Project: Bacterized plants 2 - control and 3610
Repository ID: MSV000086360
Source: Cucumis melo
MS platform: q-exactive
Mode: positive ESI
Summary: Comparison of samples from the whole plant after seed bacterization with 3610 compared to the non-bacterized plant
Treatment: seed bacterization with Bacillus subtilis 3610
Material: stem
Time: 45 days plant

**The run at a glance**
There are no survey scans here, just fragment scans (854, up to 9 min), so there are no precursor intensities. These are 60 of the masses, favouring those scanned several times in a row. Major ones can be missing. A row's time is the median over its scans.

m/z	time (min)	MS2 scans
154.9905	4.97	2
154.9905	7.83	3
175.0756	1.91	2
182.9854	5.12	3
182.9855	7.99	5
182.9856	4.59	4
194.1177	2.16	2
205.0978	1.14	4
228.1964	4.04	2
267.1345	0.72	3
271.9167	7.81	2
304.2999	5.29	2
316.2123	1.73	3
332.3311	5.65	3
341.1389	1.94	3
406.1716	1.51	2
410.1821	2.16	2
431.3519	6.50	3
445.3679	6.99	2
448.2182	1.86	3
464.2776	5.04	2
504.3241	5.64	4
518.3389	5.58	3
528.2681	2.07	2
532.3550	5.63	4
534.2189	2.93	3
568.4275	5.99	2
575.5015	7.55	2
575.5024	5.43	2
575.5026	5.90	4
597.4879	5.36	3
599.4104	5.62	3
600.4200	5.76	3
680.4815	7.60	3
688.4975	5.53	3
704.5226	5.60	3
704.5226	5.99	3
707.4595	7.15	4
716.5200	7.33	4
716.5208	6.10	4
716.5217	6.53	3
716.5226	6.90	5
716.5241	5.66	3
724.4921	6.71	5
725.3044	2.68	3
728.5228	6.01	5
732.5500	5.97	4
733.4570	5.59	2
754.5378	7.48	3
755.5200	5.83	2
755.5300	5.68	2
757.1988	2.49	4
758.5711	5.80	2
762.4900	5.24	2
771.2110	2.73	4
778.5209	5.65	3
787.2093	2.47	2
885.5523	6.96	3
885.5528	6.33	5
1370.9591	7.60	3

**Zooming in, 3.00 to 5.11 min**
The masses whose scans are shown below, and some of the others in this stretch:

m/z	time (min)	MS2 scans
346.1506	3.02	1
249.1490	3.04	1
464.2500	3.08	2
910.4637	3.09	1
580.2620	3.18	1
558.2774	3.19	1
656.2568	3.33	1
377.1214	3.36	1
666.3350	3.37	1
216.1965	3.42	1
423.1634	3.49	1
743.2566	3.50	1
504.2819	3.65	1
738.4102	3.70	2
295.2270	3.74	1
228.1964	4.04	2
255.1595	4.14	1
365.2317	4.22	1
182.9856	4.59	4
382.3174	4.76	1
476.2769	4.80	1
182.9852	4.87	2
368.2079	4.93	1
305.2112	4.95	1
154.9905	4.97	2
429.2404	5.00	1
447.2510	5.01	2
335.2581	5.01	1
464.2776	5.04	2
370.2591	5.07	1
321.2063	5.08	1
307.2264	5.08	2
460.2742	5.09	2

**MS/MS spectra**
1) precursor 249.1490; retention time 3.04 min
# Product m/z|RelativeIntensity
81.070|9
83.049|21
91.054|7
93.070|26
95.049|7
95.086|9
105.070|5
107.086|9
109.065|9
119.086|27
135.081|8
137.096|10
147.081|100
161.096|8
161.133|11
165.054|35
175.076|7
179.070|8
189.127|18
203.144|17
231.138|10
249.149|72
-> Ion formula C15H21O3+; adduct and structure open.
Peak assignments:
- 81.070 C6H9+
- 83.049 C5H7O+
- 91.054 C7H7+
- 93.070 C7H9+
- 95.049 C6H7O+
- 95.086 C7H11+
- 105.070 C8H9+
- 107.086 C8H11+
- 109.065 C7H9O+
- 119.086 C9H11+
- 135.081 C9H11O+
- 137.096 C9H13O+
- 147.081 C10H11O+
- 161.096 C11H13O+
- 161.133 C12H17+
- 165.054 C9H9O3+
- 175.076 C11H11O2+
- 179.070 C10H11O3+
- 189.127 C13H17O+
- 203.144 C14H19O+
- 231.138 C15H19O2+
- 249.149 C15H21O3+ precursor

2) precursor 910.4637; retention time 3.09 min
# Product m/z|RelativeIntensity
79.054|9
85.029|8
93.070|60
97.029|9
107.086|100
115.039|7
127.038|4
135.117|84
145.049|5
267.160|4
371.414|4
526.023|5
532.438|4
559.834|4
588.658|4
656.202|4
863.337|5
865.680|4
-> CC1(C)C2CC=C(COC3OC(COC4OCC(O)(CO)C4O)C(O)C(O)C3O)C1C2 or a close isomer (C21H34O10, [2M+NH4]+). Another ion of the same compound would help confirm this.
Peak assignments:
- 79.054 C6H7+
- 85.029 C4H5O2+
- 93.070 C7H9+
- 97.029 C5H5O2+
- 107.086 C8H11+
- 115.039 C5H7O3+
- 135.117 C10H15+
- 145.049 C6H9O4+
- 267.160 C15H23O4+
- 532.438 C33H58NO4+
- 656.202 C25H38NO19+

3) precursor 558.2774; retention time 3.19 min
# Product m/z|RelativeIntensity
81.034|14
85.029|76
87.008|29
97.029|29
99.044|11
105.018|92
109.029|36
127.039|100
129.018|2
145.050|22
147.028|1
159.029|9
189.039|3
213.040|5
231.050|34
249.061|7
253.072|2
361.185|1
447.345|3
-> Ion C23H44NO14+, likely [M+NH4]+ of C23H40O14; structure open.
Peak assignments:
- 81.034 C5H5O+
- 85.029 C4H5O2+
- 87.008 C3H3O3+
- 97.029 C5H5O2+
- 99.044 C5H7O2+
- 105.018 C3H5O4+
- 109.029 C6H5O2+
- 127.039 C6H7O3+
- 145.050 C6H9O4+
- 159.029 C6H7O5+
- 213.040 C9H9O6+
- 231.050 C9H11O7+
- 249.061 C9H13O8+

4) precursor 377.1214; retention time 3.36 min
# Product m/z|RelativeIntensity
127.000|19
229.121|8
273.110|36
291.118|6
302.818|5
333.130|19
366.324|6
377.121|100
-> Ion C17H22NaO8+, likely [M+Na]+ of C17H22O8; structure open.
Peak assignments:
- 127.000 C3H4NaO4+
- 229.121 C13H18NaO2+
- 273.110 C14H18NaO4+
- 333.130 C16H22NaO6+
- 377.121 C17H22NaO8+ precursor

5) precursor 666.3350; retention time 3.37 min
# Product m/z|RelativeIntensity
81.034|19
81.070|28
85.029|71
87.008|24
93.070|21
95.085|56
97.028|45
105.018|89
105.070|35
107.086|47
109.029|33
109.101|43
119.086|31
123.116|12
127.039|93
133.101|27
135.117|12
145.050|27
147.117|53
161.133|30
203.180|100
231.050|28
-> Ion C30H52NO15+, likely [M+NH4]+ of C30H48O15; structure open.
Peak assignments:
- 81.034 C5H5O+
- 81.070 C6H9+
- 85.029 C4H5O2+
- 87.008 C3H3O3+
- 93.070 C7H9+
- 95.085 C7H11+
- 97.028 C5H5O2+
- 105.018 C3H5O4+
- 105.070 C8H9+
- 107.086 C8H11+
- 109.029 C6H5O2+
- 109.101 C8H13+
- 119.086 C9H11+
- 123.116 C9H15+
- 127.039 C6H7O3+
- 133.101 C10H13+
- 135.117 C10H15+
- 145.050 C6H9O4+
- 147.117 C11H15+
- 161.133 C12H17+
- 203.180 C15H23+
- 231.050 C9H11O7+

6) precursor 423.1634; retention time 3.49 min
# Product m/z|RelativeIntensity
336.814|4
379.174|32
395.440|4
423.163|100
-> Ion C19H28NaO9+, likely [M+Na]+ of C19H28O9; structure open. Another ion of the same compound would help confirm this.
Peak assignments:
- 379.174 C18H28NaO7+
- 423.163 C19H28NaO9+ precursor

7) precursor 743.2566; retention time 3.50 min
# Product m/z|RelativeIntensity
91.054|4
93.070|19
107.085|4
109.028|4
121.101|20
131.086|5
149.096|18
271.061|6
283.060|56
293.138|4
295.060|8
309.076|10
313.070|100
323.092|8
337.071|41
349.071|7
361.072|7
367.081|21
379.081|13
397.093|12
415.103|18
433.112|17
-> Ion C37H43O16+, likely [M+H]+ of C37H42O16; structure open.
Peak assignments:
- 91.054 C7H7+
- 93.070 C7H9+
- 121.101 C9H13+
- 131.086 C10H11+
- 149.096 C10H13O+
- 271.061 C15H11O5+
- 283.060 C16H11O5+
- 295.060 C17H11O5+
- 309.076 C18H13O5+
- 313.070 C17H13O6+
- 323.092 C19H15O5+
- 337.071 C19H13O6+
- 349.071 C20H13O6+
- 361.072 C21H13O6+
- 367.081 C20H15O7+
- 379.081 C21H15O7+
- 397.093 C21H17O8+
- 415.103 C21H19O9+
- 433.112 C21H21O10+

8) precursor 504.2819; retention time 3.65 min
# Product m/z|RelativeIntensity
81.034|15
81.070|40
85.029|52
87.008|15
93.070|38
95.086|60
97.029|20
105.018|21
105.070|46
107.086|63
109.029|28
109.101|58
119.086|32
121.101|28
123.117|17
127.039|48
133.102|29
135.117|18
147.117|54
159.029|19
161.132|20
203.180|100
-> Ion C24H42NO10+, likely [M+NH4]+ of C24H38O10; structure open.
Peak assignments:
- 81.034 C5H5O+
- 81.070 C6H9+
- 85.029 C4H5O2+
- 87.008 C3H3O3+
- 93.070 C7H9+
- 95.086 C7H11+
- 97.029 C5H5O2+
- 105.018 C3H5O4+
- 105.070 C8H9+
- 107.086 C8H11+
- 109.029 C6H5O2+
- 109.101 C8H13+
- 119.086 C9H11+
- 121.101 C9H13+
- 123.117 C9H15+
- 127.039 C6H7O3+
- 133.102 C10H13+
- 135.117 C10H15+
- 147.117 C11H15+
- 159.029 C6H7O5+
- 161.132 C12H17+
- 203.180 C15H23+

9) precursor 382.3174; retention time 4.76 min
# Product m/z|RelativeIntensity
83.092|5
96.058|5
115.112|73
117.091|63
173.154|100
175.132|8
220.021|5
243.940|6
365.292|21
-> Ion C19H44NO6+, likely [M+NH4]+ of C19H40O6; structure open.
Candidates for C19H40O6 [M+NH4]+, with the chance of each:
- 5,8,11,14-tetramethyl-4,7,10,13,16-pentaoxaicosan-2-ol, CCCCOCC(C)OCC(C)OCC(C)OCC(C)OCC(C)O: 47%
- CCCCOC(C)COC(C)COC(C)COC(C)COC(C)CO: 11%
- CC(C)COC(C)COC(C)COC(C)COC(C)COC(C)CO: 9%
- none of these: 33%
Peak assignments:
- 115.112 C7H15O+
- 117.091 C6H13O2+
- 173.154 C10H21O2+
- 175.132 C9H19O3+
- 365.292 C19H41O6+

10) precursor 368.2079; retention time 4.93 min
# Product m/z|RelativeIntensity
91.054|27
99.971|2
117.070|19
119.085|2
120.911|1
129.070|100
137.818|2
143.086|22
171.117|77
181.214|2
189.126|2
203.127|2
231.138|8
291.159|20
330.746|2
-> Ion C19H30NO6+, likely [M+NH4]+ of C19H26O6; structure open.
Peak assignments:
- 91.054 C7H7+
- 117.070 C9H9+
- 129.070 C10H9+
- 143.086 C11H11+
- 171.117 C13H15+
- 231.138 C15H19O2+
- 291.159 C17H23O4+

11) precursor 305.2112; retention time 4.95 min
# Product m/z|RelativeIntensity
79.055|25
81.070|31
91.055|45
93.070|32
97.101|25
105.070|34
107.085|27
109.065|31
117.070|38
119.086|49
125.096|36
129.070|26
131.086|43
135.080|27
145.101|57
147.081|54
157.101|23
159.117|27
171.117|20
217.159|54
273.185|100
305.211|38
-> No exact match. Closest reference: FA 18:3;O2 ([M+H-H2O]+ 293.2111), shifted by +12.0000 (+C). (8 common, 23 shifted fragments) That gives C19H29O3+. The link is tentative.
Peak assignments:
- 79.055 C6H7+
- 81.070 C6H9+
- 91.055 C7H7+
- 93.070 C7H9+
- 97.101 C7H13+
- 105.070 C8H9+
- 107.085 C8H11+
- 109.065 C7H9O+
- 117.070 C9H9+
- 119.086 C9H11+
- 125.096 C8H13O+
- 129.070 C10H9+
- 131.086 C10H11+
- 135.080 C9H11O+
- 145.101 C11H13+
- 147.081 C10H11O+
- 157.101 C12H13+
- 159.117 C12H15+
- 171.117 C13H15+
- 305.211 C19H29O3+ precursor

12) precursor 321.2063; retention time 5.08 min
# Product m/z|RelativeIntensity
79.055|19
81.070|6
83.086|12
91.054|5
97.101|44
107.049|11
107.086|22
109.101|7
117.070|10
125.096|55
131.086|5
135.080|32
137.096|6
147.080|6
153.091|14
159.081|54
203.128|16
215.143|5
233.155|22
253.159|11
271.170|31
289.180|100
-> Ion C19H29O4+, likely [M+H]+ of C19H28O4; structure open.
Peak assignments:
- 79.055 C6H7+
- 81.070 C6H9+
- 83.086 C6H11+
- 91.054 C7H7+
- 97.101 C7H13+
- 107.049 C7H7O+
- 107.086 C8H11+
- 109.101 C8H13+
- 117.070 C9H9+
- 125.096 C8H13O+
- 131.086 C10H11+
- 135.080 C9H11O+
- 137.096 C9H13O+
- 147.080 C10H11O+
- 153.091 C9H13O2+
- 159.081 C11H11O+
- 203.128 C10H19O4+
- 215.143 C15H19O+
- 233.155 C15H21O2+
- 253.159 C18H21O+
- 271.170 C18H23O2+
- 289.180 C18H25O3+

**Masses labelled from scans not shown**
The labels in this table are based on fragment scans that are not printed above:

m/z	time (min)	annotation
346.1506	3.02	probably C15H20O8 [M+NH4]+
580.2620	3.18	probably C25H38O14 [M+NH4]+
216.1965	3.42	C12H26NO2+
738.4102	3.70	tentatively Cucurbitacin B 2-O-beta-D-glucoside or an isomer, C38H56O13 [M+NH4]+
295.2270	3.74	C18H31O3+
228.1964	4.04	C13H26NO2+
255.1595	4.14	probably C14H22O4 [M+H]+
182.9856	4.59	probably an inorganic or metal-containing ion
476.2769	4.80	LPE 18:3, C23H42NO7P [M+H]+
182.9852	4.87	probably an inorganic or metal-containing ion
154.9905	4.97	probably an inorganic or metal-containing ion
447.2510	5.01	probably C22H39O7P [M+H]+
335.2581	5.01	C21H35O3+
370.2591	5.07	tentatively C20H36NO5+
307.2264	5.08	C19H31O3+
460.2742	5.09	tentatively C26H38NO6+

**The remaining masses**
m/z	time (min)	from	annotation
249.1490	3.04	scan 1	C15H21O3+
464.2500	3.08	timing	probably [M+NH4]+ of the molecule that gives 910.4637 (C21H34O10)
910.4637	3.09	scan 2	likely CC1(C)C2CC=C(COC3OC(COC4OCC(O)(CO)C4O)C(O)C(O)C3O)C1C2 or an isomer, C21H34O10 [2M+NH4]+
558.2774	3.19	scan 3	probably C23H40O14 [M+NH4]+
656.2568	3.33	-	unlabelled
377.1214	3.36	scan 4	probably C17H22O8 [M+Na]+
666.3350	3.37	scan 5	probably C30H48O15 [M+NH4]+
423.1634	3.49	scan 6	probably C19H28O9 [M+Na]+
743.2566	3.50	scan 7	probably C37H42O16 [M+H]+
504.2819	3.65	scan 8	probably C24H38O10 [M+NH4]+
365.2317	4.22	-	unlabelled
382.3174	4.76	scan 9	probably C19H40O6 [M+NH4]+
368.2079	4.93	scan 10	probably C19H26O6 [M+NH4]+
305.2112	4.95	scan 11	C19H29O3+
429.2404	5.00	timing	probably [M+H-H2O]+ of the molecule that gives 447.2510 (C22H39O7P)
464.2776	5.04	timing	probably [M+NH4]+ of the molecule that gives 447.2510 (C22H39O7P)
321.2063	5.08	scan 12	probably C19H28O4 [M+H]+

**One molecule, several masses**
- At 3.09 min, 2 masses probably come from one molecule, likely CC1(C)C2CC=C(COC3OC(COC4OCC(O)(CO)C4O)C(O)C(O)C3O)C1C2 or an isomer (C21H34O10): 910.4637 [2M+NH4]+ and 464.2500 [M+NH4]+.
- At 5.01 min, 3 masses probably come from one molecule, C22H39O7P: 447.2510 [M+H]+, 464.2776 [M+NH4]+ and 429.2404 [M+H-H2O]+.